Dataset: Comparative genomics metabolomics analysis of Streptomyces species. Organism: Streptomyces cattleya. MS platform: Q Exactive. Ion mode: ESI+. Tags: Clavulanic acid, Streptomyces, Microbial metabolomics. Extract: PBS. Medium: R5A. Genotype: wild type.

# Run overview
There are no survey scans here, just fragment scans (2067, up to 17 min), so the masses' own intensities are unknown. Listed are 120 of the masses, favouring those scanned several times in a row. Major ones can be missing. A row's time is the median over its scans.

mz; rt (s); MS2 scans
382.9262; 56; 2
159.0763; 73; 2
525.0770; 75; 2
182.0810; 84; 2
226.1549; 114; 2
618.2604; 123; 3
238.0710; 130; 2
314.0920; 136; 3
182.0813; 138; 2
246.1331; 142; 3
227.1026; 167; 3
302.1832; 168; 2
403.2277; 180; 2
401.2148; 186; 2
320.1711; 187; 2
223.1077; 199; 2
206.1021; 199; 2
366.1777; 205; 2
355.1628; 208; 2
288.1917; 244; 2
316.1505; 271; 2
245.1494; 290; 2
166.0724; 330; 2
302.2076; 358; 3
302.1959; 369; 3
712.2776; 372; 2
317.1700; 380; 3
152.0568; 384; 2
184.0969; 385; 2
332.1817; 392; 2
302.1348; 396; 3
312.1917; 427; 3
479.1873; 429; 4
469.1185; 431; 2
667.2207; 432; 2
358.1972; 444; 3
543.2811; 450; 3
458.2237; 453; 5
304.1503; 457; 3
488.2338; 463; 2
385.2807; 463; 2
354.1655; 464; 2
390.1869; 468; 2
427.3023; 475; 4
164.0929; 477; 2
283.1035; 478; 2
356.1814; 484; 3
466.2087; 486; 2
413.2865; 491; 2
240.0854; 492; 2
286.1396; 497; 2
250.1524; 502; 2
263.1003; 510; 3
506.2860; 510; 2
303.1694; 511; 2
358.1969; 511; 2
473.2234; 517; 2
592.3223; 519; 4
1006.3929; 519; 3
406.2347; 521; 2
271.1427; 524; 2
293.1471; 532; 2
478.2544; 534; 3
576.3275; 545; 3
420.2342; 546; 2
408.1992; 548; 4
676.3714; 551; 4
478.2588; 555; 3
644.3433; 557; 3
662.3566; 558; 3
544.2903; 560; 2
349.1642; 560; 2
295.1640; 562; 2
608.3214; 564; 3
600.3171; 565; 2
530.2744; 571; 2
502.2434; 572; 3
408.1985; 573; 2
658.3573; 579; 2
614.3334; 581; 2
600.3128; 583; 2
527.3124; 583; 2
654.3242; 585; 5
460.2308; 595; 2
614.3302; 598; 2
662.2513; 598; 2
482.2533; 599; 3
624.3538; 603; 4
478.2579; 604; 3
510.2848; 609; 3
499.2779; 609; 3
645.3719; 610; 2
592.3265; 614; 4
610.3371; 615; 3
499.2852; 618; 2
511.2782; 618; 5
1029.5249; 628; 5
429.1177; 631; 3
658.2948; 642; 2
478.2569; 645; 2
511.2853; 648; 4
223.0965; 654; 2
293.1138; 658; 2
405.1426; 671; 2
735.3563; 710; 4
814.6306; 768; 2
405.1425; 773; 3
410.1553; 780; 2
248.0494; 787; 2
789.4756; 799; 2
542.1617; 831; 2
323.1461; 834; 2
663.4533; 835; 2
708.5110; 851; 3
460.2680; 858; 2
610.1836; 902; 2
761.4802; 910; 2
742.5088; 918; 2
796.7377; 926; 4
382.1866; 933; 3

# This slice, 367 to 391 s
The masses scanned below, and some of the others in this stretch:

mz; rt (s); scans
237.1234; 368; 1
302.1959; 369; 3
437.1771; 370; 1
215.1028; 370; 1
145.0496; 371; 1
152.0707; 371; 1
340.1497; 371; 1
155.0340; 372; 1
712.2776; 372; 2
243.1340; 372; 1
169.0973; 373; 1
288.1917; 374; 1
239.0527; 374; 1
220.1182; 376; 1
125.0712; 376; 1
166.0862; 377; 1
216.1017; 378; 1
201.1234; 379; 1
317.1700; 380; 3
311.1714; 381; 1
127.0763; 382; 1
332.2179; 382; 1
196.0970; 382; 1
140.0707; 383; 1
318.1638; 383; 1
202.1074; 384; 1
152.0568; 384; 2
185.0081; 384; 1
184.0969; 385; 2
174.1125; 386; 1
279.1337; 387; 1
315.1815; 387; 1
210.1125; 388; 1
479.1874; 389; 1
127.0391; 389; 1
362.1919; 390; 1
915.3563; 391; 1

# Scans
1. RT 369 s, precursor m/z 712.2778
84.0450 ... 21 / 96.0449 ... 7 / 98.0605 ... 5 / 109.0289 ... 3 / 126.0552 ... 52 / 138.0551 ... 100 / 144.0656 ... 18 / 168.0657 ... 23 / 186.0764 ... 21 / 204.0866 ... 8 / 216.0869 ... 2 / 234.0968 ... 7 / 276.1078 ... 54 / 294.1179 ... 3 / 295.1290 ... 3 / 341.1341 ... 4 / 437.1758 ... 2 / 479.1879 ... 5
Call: Small ions: 168.0657 C8H10NO3+, 144.0656 C6H10NO3+, 138.0551 C7H8NO2+, 126.0552 C6H8NO2+, 98.0605 C5H8NO+, 96.0449 C5H6NO+, 84.0450 C4H6NO+. Often a marker: 84.0450 (glutamate or glutamine fragment); isomers are possible. Ranked ion formulas (unconfirmed): C28H46N3O18+, score 0.11. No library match.

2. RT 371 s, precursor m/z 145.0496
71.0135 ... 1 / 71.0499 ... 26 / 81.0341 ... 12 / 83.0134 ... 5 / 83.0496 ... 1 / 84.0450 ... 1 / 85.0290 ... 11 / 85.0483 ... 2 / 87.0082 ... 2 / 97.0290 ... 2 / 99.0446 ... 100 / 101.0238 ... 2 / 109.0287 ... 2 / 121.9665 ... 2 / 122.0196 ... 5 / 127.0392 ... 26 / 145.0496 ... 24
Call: The ion is C6H9O4+. (p = 1.00).
Peaks: 71.0499: C4H7O+ | 81.0341: C5H5O+ | 83.0134: C4H3O2+ | 85.0290: C4H5O2+ | 99.0446: C5H7O2+ | 127.0392: C6H7O3+ | 145.0496: C6H9O4+ precursor

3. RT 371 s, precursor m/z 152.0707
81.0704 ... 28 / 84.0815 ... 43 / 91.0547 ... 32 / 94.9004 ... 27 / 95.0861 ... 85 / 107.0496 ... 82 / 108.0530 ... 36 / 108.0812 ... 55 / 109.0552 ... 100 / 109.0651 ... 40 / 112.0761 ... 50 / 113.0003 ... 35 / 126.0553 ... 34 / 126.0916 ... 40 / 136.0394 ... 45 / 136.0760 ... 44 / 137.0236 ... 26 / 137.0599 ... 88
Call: The ion is C8H10NO2+. (p = 0.98).
Peaks: 81.0704: C6H9+ | 91.0547: C7H7+ | 107.0496: C7H7O+ | 108.0812: C7H10N+ | 109.0651: C7H9O+ | 126.0553: C6H8NO2+ | 136.0394: C7H6NO2+

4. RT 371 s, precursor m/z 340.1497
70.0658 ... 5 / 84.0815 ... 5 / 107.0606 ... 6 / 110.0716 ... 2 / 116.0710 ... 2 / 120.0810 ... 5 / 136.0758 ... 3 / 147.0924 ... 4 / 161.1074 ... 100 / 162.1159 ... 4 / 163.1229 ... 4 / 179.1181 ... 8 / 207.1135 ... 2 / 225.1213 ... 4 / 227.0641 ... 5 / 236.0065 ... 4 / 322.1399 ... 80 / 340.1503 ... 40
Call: Neutral losses: H2O to 322.1399. Ranked ion formulas (unconfirmed): C15H22N3O6+, score 0.88. The first would be C15H21N3O6 as [M+H]+. Assuming C15H22N3O6+: assigned product ions: 322.1399 C15H20N3O5+, 179.1181 C10H15N2O+, 161.1074 C10H13N2+, 120.0810 C8H10N+, 107.0606 C6H7N2+, 84.0815 C5H10N+, 70.0658 C4H8N+. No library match.

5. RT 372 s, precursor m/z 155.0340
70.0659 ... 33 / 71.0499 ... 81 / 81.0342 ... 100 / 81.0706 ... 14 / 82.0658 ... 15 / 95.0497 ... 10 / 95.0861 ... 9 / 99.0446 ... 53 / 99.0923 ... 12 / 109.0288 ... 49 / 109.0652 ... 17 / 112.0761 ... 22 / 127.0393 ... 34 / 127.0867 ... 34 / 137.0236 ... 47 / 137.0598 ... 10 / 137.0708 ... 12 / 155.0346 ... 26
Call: Neutral losses: H2O to 137.0236, CO to 127.0393, CH2O2 to 109.0288, C2H2O3 to 81.0342. Small ions: 127.0393 C6H7O3+, 109.0288 C6H5O2+, 99.0446 C5H7O2+, 95.0497 C6H7O+, 81.0342 C5H5O+. No confident formula. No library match.

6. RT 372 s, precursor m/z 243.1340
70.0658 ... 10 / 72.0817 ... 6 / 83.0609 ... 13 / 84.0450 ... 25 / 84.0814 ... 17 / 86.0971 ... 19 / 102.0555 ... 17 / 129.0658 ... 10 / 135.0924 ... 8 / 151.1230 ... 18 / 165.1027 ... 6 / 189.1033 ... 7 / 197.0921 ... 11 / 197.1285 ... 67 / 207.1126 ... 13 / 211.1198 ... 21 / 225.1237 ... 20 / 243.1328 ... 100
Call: Neutral losses: H2O to 225.1237, 2 H2O to 207.1126, CH2O2 to 197.1285, C2H6O to 197.0921. Small ions: 165.1027 C9H13N2O+, 151.1230 C9H15N2+, 135.0924 C8H11N2+, 129.0658 C5H9N2O2+, 102.0555 C4H8NO2+, 86.0971 C5H12N+, 84.0814 C5H10N+, 84.0450 C4H6NO+, 83.0609 C4H7N2+, 70.0658 C4H8N+. Often a marker: 86.0971 (leucine or isoleucine immonium), 84.0814 (lysine or pipecolate immonium), 84.0450 (glutamate or glutamine fragment); isomers are possible. No confident formula. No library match.

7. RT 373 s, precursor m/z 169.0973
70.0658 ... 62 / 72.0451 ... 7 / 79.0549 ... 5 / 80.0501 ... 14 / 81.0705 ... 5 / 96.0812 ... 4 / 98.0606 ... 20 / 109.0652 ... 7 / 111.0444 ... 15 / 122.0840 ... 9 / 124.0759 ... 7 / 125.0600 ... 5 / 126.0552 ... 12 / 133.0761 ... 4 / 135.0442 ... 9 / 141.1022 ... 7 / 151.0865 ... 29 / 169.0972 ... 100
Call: [M+H]+ of C8H12N2O2; best candidate, uncertain: Cyclo(-Ala-Pro), CC1N=C(O)C2CCCN2C1=O. (p = 0.60).
Ranked candidates for C8H12N2O2 [M+H]+: Cyclo(-Ala-Pro), CC1N=C(O)C2CCCN2C1=O, p=60% | N-prop-2-enoylpyrrolidine-2-carboxamide, C=CC(=O)NC(=O)C1CCCN1, p=4% | other, p=36%
Peaks: 70.0658: C4H8N+ | 72.0451: C3H6NO+ | 79.0549: C6H7+ | 80.0501: C5H6N+ | 81.0705: C6H9+ | 96.0812: C6H10N+ | 98.0606: C5H8NO+ | 109.0652: C7H9O+ | 111.0444: C6H7O2+ | 122.0840: C7H10N2+• | 124.0759: C7H10NO+ | 125.0600: C7H9O2+ | 126.0552: C6H8NO2+ | 133.0761: C8H9N2+ | 141.1022: C7H13N2O+ | 151.0865: C8H11N2O+ | 169.0972: C8H13N2O2+ precursor

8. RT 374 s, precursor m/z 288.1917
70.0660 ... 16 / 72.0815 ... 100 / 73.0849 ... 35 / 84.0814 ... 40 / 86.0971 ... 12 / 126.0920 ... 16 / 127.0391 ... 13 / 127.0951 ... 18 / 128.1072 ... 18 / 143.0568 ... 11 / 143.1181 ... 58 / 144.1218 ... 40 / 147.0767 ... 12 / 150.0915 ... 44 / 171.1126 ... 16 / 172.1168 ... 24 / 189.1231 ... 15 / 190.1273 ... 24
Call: Best ion formula, uncertain: C13H26N3O4+. (p = 0.58).
Ranked candidates for C13H25N3O4 [M+H]+: Gly-Ile-Val, CCC(C)C(NC(=O)CN)C(=O)NC(C(=O)O)C(C)C, p=14% | Val-Ala-Val, CC(NC(=O)C(N)C(C)C)C(=O)NC(C(=O)O)C(C)C, p=8% | Val-Gly-Ile, CCC(C)C(NC(=O)CNC(=O)C(N)C(C)C)C(=O)O, p=7% | Ala-Val-Val, CC(N)C(=O)NC(C(=O)NC(C(=O)O)C(C)C)C(C)C, p=6% | Gly-Leu-Val, CC(C)CC(NC(=O)CN)C(=O)NC(C(=O)O)C(C)C, p=5% | other, p=60%
Peaks: 70.0660: C4H8N+ | 72.0815: C4H10N+ | 84.0814: C5H10N+ | 86.0971: C5H12N+ | 126.0920: C7H12NO+ | 127.0391: C6H7O3+ | 128.1072: C7H14NO+ | 143.1181: C7H15N2O+ | 147.0767: C5H11N2O3+ | 150.0915: C9H12NO+ | 171.1126: C8H15N2O2+ | 189.1231: C8H17N2O3+

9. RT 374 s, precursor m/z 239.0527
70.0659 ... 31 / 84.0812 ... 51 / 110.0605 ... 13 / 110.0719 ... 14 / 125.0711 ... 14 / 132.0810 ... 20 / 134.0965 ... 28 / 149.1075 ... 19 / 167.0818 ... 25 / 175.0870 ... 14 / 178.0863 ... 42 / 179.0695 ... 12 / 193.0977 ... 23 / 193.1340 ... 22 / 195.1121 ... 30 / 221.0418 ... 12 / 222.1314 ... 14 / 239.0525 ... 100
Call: Neutral losses: H2O to 221.0418. No confident formula. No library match.

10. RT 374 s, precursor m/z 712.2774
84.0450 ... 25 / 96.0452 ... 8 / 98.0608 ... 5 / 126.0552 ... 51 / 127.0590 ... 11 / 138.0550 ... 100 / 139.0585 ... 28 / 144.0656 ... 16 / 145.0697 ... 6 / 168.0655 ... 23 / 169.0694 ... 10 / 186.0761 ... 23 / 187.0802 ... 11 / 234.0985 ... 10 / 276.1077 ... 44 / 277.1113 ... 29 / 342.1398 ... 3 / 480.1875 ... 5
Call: Small ions: 168.0655 C8H10NO3+, 144.0656 C6H10NO3+, 138.0550 C7H8NO2+, 126.0552 C6H8NO2+, 84.0450 C4H6NO+. Often a marker: 84.0450 (glutamate or glutamine fragment); isomers are possible. No confident formula. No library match.

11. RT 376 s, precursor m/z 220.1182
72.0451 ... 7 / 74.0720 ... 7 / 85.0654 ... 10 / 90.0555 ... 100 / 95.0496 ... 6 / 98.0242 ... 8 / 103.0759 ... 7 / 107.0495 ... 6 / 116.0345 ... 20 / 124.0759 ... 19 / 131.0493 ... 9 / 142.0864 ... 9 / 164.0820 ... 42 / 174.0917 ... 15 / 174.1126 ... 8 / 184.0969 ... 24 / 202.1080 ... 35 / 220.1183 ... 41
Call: Likely pantothenic acid, CC(C)(CO)C(O)C(=O)NCCC(=O)O (C9H17NO5, [M+H]+). (p = 0.83).
Ranked candidates for C9H17NO5 [M+H]+: pantothenic acid, CC(C)(CO)C(O)C(=O)NCCC(=O)O, p=83% | other, p=17%
Peaks: 72.0451: C3H6NO+ | 85.0654: C5H9O+ | 90.0555: C3H8NO2+ | 95.0496: C6H7O+ | 98.0242: C4H4NO2+ | 103.0759: C5H11O2+ from *C(O)C(C)(C)CO | 107.0495: C7H7O+ | 116.0345: C4H6NO3+ from *C(=O)NCCC(=O)O | 124.0759: C7H10NO+ | 131.0493: C9H7O+ | 142.0864: C7H12NO2+ | 174.1126: C8H16NO3+ | 184.0969: C9H14NO3+ | 202.1080: C9H16NO4+ | 220.1183: C9H18NO5+ precursor

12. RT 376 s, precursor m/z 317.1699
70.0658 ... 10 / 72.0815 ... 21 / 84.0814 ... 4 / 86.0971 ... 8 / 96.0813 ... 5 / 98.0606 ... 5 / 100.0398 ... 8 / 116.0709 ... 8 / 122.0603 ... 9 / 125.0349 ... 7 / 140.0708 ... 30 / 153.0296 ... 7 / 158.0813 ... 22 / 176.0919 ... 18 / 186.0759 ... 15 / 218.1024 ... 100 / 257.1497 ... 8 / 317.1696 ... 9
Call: Best ion formula, uncertain: C14H25N2O6+. (p = 0.51).
Peaks: 70.0658: C4H8N+ | 72.0815: C4H10N+ | 86.0971: C5H12N+ | 96.0813: C6H10N+ | 98.0606: C5H8NO+ | 100.0398: C4H6NO2+ | 116.0709: C5H10NO2+ | 122.0603: C7H8NO+ | 125.0349: C5H5N2O2+ | 140.0708: C7H10NO2+ | 153.0296: C6H5N2O3+ | 158.0813: C7H12NO3+ | 176.0919: C7H14NO4+ | 186.0759: C8H12NO4+ | 218.1024: C9H16NO5+ | 257.1497: C12H21N2O4+ | 317.1696: C14H25N2O6+ precursor

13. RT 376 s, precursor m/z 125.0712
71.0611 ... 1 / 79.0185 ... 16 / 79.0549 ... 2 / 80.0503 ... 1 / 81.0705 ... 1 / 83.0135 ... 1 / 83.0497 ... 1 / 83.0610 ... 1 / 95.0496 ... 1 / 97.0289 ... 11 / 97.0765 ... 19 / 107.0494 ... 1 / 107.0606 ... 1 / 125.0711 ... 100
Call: The ion is C6H9N2O+. (p = 0.98).
Peaks: 79.0185: C5H3O+ | 83.0610: C4H7N2+ | 97.0765: C5H9N2+ | 125.0711: C6H9N2O+ precursor

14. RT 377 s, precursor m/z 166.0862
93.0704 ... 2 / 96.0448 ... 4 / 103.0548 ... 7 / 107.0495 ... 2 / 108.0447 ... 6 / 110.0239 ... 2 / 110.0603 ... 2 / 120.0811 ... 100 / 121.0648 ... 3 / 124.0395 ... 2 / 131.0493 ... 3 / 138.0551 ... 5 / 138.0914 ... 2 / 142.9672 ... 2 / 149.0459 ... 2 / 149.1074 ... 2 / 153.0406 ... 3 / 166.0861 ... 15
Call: The ion is C9H12NO2+. (p = 1.00).
Peaks: 103.0548: C8H7+ | 108.0447: C6H6NO+ | 120.0811: C8H10N+ | 138.0551: C7H8NO2+ | 166.0861: C9H12NO2+ precursor

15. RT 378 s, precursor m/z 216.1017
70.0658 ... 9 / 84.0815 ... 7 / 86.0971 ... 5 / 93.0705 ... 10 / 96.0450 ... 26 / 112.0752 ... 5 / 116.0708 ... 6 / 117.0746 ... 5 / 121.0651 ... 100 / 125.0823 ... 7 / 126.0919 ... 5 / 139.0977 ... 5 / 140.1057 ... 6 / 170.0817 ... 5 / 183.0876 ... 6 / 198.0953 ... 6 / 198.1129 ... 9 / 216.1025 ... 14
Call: Best ion formula, uncertain: C13H14NO2+. This spectrum alone may not be enough to confirm it. (p = 0.76).
Peaks: 70.0658: C4H8N+ | 84.0815: C5H10N+ | 93.0705: C7H9+ | 96.0450: C5H6NO+ | 112.0752: C6H10NO+ | 116.0708: C5H10NO2+ | 121.0651: C8H9O+ | 216.1025: C13H14NO2+ precursor

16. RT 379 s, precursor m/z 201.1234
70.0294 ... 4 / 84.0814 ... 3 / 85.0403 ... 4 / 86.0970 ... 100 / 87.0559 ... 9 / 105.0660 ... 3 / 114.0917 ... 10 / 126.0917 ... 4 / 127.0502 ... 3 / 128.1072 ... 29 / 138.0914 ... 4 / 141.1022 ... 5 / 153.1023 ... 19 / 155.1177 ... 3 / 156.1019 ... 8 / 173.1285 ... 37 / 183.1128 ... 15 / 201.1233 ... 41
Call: The ion is C9H17N2O3+. (p = 1.00). Class: Carboxylic acids and derivatives.
Peaks: 70.0294: C3H4NO+ | 85.0403: C3H5N2O+ | 86.0970: C5H12N+ | 87.0559: C3H7N2O+ | 114.0917: C6H12NO+ | 128.1072: C7H14NO+ | 138.0914: C8H12NO+ | 141.1022: C7H13N2O+ | 153.1023: C8H13N2O+ | 156.1019: C8H14NO2+ | 173.1285: C8H17N2O2+ | 183.1128: C9H15N2O2+ | 201.1233: C9H17N2O3+ precursor

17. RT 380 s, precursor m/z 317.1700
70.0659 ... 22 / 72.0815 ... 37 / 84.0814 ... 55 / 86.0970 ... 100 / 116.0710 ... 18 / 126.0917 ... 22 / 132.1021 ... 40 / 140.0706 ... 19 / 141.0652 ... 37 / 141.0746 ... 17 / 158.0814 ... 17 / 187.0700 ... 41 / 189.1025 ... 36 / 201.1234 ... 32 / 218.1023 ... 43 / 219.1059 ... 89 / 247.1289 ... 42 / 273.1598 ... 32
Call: Small ions: 158.0814 C7H12NO3+, 140.0706 C7H10NO2+, 132.1021 C6H14NO2+, 126.0917 C7H12NO+, 116.0710 C5H10NO2+, 86.0970 C5H12N+, 84.0814 C5H10N+, 72.0815 C4H10N+. Often a marker: 86.0970 (leucine or isoleucine immonium), 84.0814 (lysine or pipecolate immonium); isomers are possible. No confident formula. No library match.

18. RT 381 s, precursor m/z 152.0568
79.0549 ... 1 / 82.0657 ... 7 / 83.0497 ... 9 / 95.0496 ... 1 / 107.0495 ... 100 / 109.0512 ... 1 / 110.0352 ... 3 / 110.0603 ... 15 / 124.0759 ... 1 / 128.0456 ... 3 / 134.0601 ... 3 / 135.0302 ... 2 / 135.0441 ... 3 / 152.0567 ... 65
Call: The ion is C5H6N5O+. Some main peaks are unassigned, so the spectrum may be mixed.

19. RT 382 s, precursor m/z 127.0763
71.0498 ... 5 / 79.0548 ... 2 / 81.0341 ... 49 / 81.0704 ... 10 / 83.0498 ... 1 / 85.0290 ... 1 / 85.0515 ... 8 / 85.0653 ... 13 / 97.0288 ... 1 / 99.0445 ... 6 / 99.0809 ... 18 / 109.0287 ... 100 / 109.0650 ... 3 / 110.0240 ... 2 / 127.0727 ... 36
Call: Neutral losses: CO to 99.0809, C2H2O to 85.0653, CH2O2 to 81.0704, C2H6O to 81.0341. Small ions: 99.0809 C6H11O+, 99.0445 C5H7O2+, 85.0653 C5H9O+, 81.0704 C6H9+, 81.0341 C5H5O+. No confident formula. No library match.

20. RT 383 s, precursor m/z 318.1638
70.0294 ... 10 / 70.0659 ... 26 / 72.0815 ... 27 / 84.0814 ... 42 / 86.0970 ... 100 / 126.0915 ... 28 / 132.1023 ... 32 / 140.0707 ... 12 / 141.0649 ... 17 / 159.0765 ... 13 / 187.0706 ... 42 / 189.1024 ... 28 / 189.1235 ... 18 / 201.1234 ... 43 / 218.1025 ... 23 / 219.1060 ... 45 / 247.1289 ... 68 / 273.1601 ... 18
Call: Small ions: 132.1023 C6H14NO2+, 126.0915 C7H12NO+, 86.0970 C5H12N+, 84.0814 C5H10N+, 72.0815 C4H10N+, 70.0294 C3H4NO+. Often a marker: 86.0970 (leucine or isoleucine immonium), 84.0814 (lysine or pipecolate immonium); isomers are possible. No confident formula. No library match.

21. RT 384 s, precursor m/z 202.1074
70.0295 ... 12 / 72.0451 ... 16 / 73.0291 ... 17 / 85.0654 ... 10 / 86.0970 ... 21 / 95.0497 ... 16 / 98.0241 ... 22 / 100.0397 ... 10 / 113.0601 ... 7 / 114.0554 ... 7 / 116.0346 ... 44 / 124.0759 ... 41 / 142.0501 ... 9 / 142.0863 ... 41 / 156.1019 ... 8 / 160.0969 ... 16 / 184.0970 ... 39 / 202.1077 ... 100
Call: Putatively pantothenic acid (C9H17NO5, [M+H-H2O]+): CC(C)(CO)C(O)C(=O)NCCC(=O)O. Compound class: Organic oxygen compounds > Organooxygen compounds.
Peaks: 70.0295: C3H4NO+ | 72.0451: C3H6NO+ | 73.0291: C3H5O2+ | 85.0654: C5H9O+ | 86.0970: C5H12N+ | 95.0497: C6H7O+ | 98.0241: C4H4NO2+ | 100.0397: C4H6NO2+ | 113.0601: C6H9O2+ | 116.0346: C4H6NO3+ from *C(=O)NCCC(=O)O | 124.0759: C7H10NO+ | 142.0863: C7H12NO2+ | 156.1019: C8H14NO2+ | 160.0969: C7H14NO3+ | 184.0970: C9H14NO3+ | 202.1077: C9H16NO4+ precursor

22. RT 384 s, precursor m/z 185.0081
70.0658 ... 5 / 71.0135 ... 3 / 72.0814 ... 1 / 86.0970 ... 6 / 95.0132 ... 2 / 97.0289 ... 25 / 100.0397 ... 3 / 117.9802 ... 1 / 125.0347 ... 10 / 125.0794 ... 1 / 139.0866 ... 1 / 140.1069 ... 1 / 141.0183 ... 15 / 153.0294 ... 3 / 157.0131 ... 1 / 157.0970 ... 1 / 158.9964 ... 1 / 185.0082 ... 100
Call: Neutral losses: CO2 to 141.0183. Small ions: 97.0289 C5H5O2+, 95.0132 C5H3O2+, 71.0135 C3H3O2+. No confident formula. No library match.

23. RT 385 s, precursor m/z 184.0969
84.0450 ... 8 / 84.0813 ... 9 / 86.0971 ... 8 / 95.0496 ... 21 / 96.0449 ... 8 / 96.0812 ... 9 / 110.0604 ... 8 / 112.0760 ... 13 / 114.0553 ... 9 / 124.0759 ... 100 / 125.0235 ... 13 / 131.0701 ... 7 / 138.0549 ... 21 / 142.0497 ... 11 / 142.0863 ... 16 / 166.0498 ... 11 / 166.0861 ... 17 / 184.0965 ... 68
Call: Elutes with scan 21, and together they fit one molecule, C9H17NO5, as [M+H-H2O]+ there and [M+H-2H2O]+ here. The ion is then C9H14NO3+.
Peaks: 84.0450: C4H6NO+ | 84.0813: C5H10N+ | 86.0971: C5H12N+ | 95.0496: C6H7O+ | 96.0449: C5H6NO+ | 96.0812: C6H10N+ | 110.0604: C6H8NO+ | 112.0760: C6H10NO+ | 114.0553: C5H8NO2+ | 124.0759: C7H10NO+ | 125.0235: C6H5O3+ | 131.0701: C6H11O3+ | 138.0549: C7H8NO2+ | 142.0497: C6H8NO3+ | 142.0863: C7H12NO2+ | 166.0861: C9H12NO2+ | 184.0965: C9H14NO3+ precursor

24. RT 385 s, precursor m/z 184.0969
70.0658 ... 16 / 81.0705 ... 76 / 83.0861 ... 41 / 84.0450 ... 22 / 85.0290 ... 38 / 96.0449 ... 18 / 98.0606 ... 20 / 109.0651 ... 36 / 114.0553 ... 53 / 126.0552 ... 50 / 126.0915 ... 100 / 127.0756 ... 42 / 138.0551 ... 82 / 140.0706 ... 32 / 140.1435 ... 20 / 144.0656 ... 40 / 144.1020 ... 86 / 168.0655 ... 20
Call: Appears at about the same time as scan 21, and the two masses fit one molecule, C9H17NO5, as [M+H-H2O]+ there and [M+H-2H2O]+ here. The ion is then C9H14NO3+.
Peaks: 70.0658: C4H8N+ | 81.0705: C6H9+ | 83.0861: C6H11+ | 84.0450: C4H6NO+ | 85.0290: C4H5O2+ | 96.0449: C5H6NO+ | 98.0606: C5H8NO+ | 109.0651: C7H9O+ | 114.0553: C5H8NO2+ | 126.0552: C6H8NO2+ | 126.0915: C7H12NO+ | 127.0756: C7H11O2+ | 138.0551: C7H8NO2+ | 140.0706: C7H10NO2+ | 144.0656: C6H10NO3+ | 168.0655: C8H10NO3+

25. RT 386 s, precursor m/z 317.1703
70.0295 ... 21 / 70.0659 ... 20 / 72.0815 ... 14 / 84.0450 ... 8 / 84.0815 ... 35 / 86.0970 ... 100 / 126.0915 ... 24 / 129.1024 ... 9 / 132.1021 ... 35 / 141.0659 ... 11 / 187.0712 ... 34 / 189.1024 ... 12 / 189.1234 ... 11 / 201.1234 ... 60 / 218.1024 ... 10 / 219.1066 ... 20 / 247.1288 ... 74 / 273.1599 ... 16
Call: Ranked ion formulas (unconfirmed): C14H25N2O6+, score 0.52. The first would be C14H24N2O6 as [M+H]+. Assuming C14H25N2O6+: fragment formulas: 247.1288 C10H19N2O5+, 218.1024 C9H16NO5+, 201.1234 C9H17N2O3+, 189.1234 C8H17N2O3+, 189.1024 C11H13N2O+, 187.0712 C7H11N2O4+, 141.0659 C6H9N2O2+, 132.1021 C6H14NO2+, 129.1024 C6H13N2O+, 126.0915 C7H12NO+, 86.0970 C5H12N+, 84.0815 C5H10N+, 84.0450 C4H6NO+, 72.0815 C4H10N+, 70.0659 C4H8N+, 70.0295 C3H4NO+. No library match.

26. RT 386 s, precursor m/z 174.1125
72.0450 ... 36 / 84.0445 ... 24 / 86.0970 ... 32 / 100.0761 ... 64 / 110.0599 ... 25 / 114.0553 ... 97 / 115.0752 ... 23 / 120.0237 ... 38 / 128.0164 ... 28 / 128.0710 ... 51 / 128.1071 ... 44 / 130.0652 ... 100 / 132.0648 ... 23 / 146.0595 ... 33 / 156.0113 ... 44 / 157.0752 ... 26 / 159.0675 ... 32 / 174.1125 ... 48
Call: Likely formula C8H15NO3 ([M+H]+, ion C8H16NO3+). (p = 0.83).
Peaks: 72.0450: C3H6NO+ | 84.0445: C4H6NO+ | 86.0970: C5H12N+ | 100.0761: C5H10NO+ | 110.0599: C6H8NO+ | 114.0553: C5H8NO2+ | 115.0752: C6H11O2+ | 128.0710: C6H10NO2+ | 128.1071: C7H14NO+ | 174.1125: C8H16NO3+ precursor

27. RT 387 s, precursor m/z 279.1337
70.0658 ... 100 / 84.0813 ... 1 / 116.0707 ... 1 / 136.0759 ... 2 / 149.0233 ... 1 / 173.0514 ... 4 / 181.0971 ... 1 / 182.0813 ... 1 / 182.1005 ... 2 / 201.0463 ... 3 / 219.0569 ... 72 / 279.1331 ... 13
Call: Tentatively prolyltyrosine, O=C(O)C(Cc1ccc(O)cc1)NC(=O)C1CCCN1 or a related isomer (C14H18N2O4, [M+H]+). (p = 0.51). Class: Carboxylic acids and derivatives.
Ranked candidates for C14H18N2O4 [M+H]+: prolyltyrosine, O=C(O)C(Cc1ccc(O)cc1)NC(=O)C1CCCN1, p=29% | O=CN(C1CCCN1)C(Cc1ccc(O)cc1)C(=O)O, p=3% | other, p=68%
Peaks: 70.0658: C4H8N+ | 279.1331: C14H19N2O4+ precursor

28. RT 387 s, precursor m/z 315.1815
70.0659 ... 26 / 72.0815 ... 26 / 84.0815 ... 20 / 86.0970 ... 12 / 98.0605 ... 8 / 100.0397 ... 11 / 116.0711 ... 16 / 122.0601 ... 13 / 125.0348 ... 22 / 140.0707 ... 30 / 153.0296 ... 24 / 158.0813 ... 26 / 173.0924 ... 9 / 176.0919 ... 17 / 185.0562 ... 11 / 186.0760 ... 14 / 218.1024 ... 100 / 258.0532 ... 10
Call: Small ions: 140.0707 C7H10NO2+, 125.0348 C5H5N2O2+, 122.0601 C7H8NO+, 116.0711 C5H10NO2+, 100.0397 C4H6NO2+, 98.0605 C5H8NO+, 86.0970 C5H12N+, 84.0815 C5H10N+, 72.0815 C4H10N+. Often a marker: 84.0815 (lysine or pipecolate immonium); isomers are possible. No confident formula. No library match.

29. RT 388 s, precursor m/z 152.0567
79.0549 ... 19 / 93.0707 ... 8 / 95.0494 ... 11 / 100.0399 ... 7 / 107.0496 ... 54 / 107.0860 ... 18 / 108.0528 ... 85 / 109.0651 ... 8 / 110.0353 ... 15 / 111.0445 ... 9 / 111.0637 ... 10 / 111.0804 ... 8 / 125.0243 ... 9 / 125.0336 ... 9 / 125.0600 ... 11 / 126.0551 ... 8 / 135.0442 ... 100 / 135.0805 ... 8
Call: The ion is C5H6N5O+. A better scan would help confirm this. Some main peaks are unassigned, so the spectrum may be mixed.

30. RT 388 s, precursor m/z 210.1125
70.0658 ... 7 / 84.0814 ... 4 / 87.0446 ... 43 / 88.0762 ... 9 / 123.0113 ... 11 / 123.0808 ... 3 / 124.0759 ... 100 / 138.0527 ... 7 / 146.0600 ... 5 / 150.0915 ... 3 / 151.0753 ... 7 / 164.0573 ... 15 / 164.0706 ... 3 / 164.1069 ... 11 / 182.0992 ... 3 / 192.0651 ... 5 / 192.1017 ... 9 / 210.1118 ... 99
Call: Likely formula C11H15NO3 ([M+H]+, ion C11H16NO3+). (p = 0.86).
Peaks: 70.0658: C4H8N+ | 87.0446: C4H7O2+ | 88.0762: C4H10NO+ | 124.0759: C7H10NO+ | 146.0600: C9H8NO+ | 151.0753: C9H11O2+ | 164.1069: C10H14NO+ | 192.1017: C11H14NO2+ | 210.1118: C11H16NO3+ precursor

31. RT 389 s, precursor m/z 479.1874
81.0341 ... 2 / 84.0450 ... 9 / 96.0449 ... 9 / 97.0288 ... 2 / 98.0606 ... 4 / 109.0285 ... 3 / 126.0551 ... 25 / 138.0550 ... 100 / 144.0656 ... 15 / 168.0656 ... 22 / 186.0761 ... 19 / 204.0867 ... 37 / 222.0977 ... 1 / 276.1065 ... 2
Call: [M+H-H2O]+ of C19H32N2O13; probably (NAG)(NAM)-None, CC(=O)NC1C(OC2C(CO)OC(O)C(NC(C)=O)C2OC(C)C(=O)O)OC(CO)C(O)C1O or a near isomer. (p = 0.82). Class: Organooxygen compounds.
Ranked candidates: (NAG)(NAM)-None, CC(=O)NC1C(OC2C(CO)OC(O)C(NC(C)=O)C2OC(C)C(=O)O)OC(CO)C(O)C1O as [M+H-H2O]+, p=24% | (NAG)(anNAM)-None, CC(=O)NC1C(OC2C3COC(O3)C(NC(C)=O)C2OC(C)C(=O)O)OC(CO)C(O)C1O as [M+H]+, p=7% | beta-MurNAc-(1->4)-GlcpNAc, CC(=O)NC1C(O)OC(CO)C(OC2OC(CO)C(O)C(OC(C)C(=O)O)C2NC(C)=O)C1O as [M+H-H2O]+, p=7% | CC(=O)NC1C(OC(=O)C(C)OC2C(O)C(CO)OC(O)C2NC(C)=O)OC(CO)C(O)C1O as [M+H-H2O]+, p=3% | other, p=59%
Peaks: 84.0450: C4H6NO+ | 96.0449: C5H6NO+ | 98.0606: C5H8NO+ | 126.0551: C6H8NO2+ | 138.0550: C7H8NO2+ | 144.0656: C6H10NO3+ | 168.0656: C8H10NO3+ | 186.0761: C8H12NO4+ | 204.0867: C8H14NO5+

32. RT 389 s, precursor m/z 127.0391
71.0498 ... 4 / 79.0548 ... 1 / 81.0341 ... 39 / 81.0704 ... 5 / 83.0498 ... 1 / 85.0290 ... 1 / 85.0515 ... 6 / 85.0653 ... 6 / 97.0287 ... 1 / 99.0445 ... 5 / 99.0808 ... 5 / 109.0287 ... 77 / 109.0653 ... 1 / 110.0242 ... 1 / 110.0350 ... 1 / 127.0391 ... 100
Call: Level 3: related to the [M+H-H2O]+ ion of 3,4-dihydroxyphenylglycol, OCC(O)c1ccc(O)c(O)c1, with -C2H2 (-26.0157 Da). That gives C6H7O3+. Treat the relationship as a lead only.
Peaks: 71.0498: C4H7O+ | 81.0341: C5H5O+ | 83.0498: C5H7O+ | 85.0290: C4H5O2+ | 97.0287: C5H5O2+ | 99.0445: C5H7O2+ | 109.0287: C6H5O2+ | 127.0391: C6H7O3+ precursor

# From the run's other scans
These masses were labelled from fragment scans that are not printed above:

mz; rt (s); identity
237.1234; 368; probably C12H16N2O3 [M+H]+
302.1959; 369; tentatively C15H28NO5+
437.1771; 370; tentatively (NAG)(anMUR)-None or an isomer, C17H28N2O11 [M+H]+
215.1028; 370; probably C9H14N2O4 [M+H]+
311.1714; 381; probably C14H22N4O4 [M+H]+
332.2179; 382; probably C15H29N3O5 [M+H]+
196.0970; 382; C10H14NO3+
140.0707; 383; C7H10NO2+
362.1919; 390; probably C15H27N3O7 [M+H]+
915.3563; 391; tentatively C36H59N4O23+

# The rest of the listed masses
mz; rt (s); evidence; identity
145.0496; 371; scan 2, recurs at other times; C6H9O4+ (perhaps background, or a peak's tail)
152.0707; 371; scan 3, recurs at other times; C8H10NO2+ (perhaps background, or a peak's tail)
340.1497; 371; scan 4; unlabelled
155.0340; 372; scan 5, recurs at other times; unlabelled (perhaps background, or a peak's tail)
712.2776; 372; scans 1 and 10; unlabelled
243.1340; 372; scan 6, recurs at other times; unlabelled (perhaps background, or a peak's tail)
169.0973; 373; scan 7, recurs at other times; tentatively Cyclo(-Ala-Pro), C8H12N2O2 [M+H]+ (perhaps background, or a peak's tail)
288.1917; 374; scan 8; tentatively C13H26N3O4+
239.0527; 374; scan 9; unlabelled
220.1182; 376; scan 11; likely pantothenic acid, C9H17NO5 [M+H]+
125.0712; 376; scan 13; C6H9N2O+
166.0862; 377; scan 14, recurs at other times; C9H12NO2+ (perhaps background, or a peak's tail)
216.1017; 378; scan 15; tentatively C13H14NO2+
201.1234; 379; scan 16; C9H17N2O3+
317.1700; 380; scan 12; tentatively C14H25N2O6+
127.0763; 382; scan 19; unlabelled
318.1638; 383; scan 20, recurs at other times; unlabelled (perhaps background, or a peak's tail)
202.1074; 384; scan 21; putatively pantothenic acid, C9H17NO5 [M+H-H2O]+
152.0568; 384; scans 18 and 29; probably C5H6N5O+ (the spectrum may be mixed)
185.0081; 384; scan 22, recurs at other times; unlabelled (perhaps background, or a peak's tail)
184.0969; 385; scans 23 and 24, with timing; probably [M+H-2H2O]+ of the molecule that gives 202.1074 (putatively pantothenic acid)
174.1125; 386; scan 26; probably C8H15NO3 [M+H]+
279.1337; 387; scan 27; tentatively prolyltyrosine or an isomer, C14H18N2O4 [M+H]+
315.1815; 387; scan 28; unlabelled
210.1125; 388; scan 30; probably C11H15NO3 [M+H]+
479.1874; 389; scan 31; likely (NAG)(NAM)-None or an isomer, C19H32N2O13 [M+H-H2O]+
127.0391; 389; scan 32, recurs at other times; C6H7O3+ (perhaps background, or a peak's tail)

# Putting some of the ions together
- At 384 s, 2 masses probably come from one molecule, putatively pantothenic acid (C9H17NO5): 202.1074 [M+H-H2O]+ and 184.0969 [M+H-2H2O]+.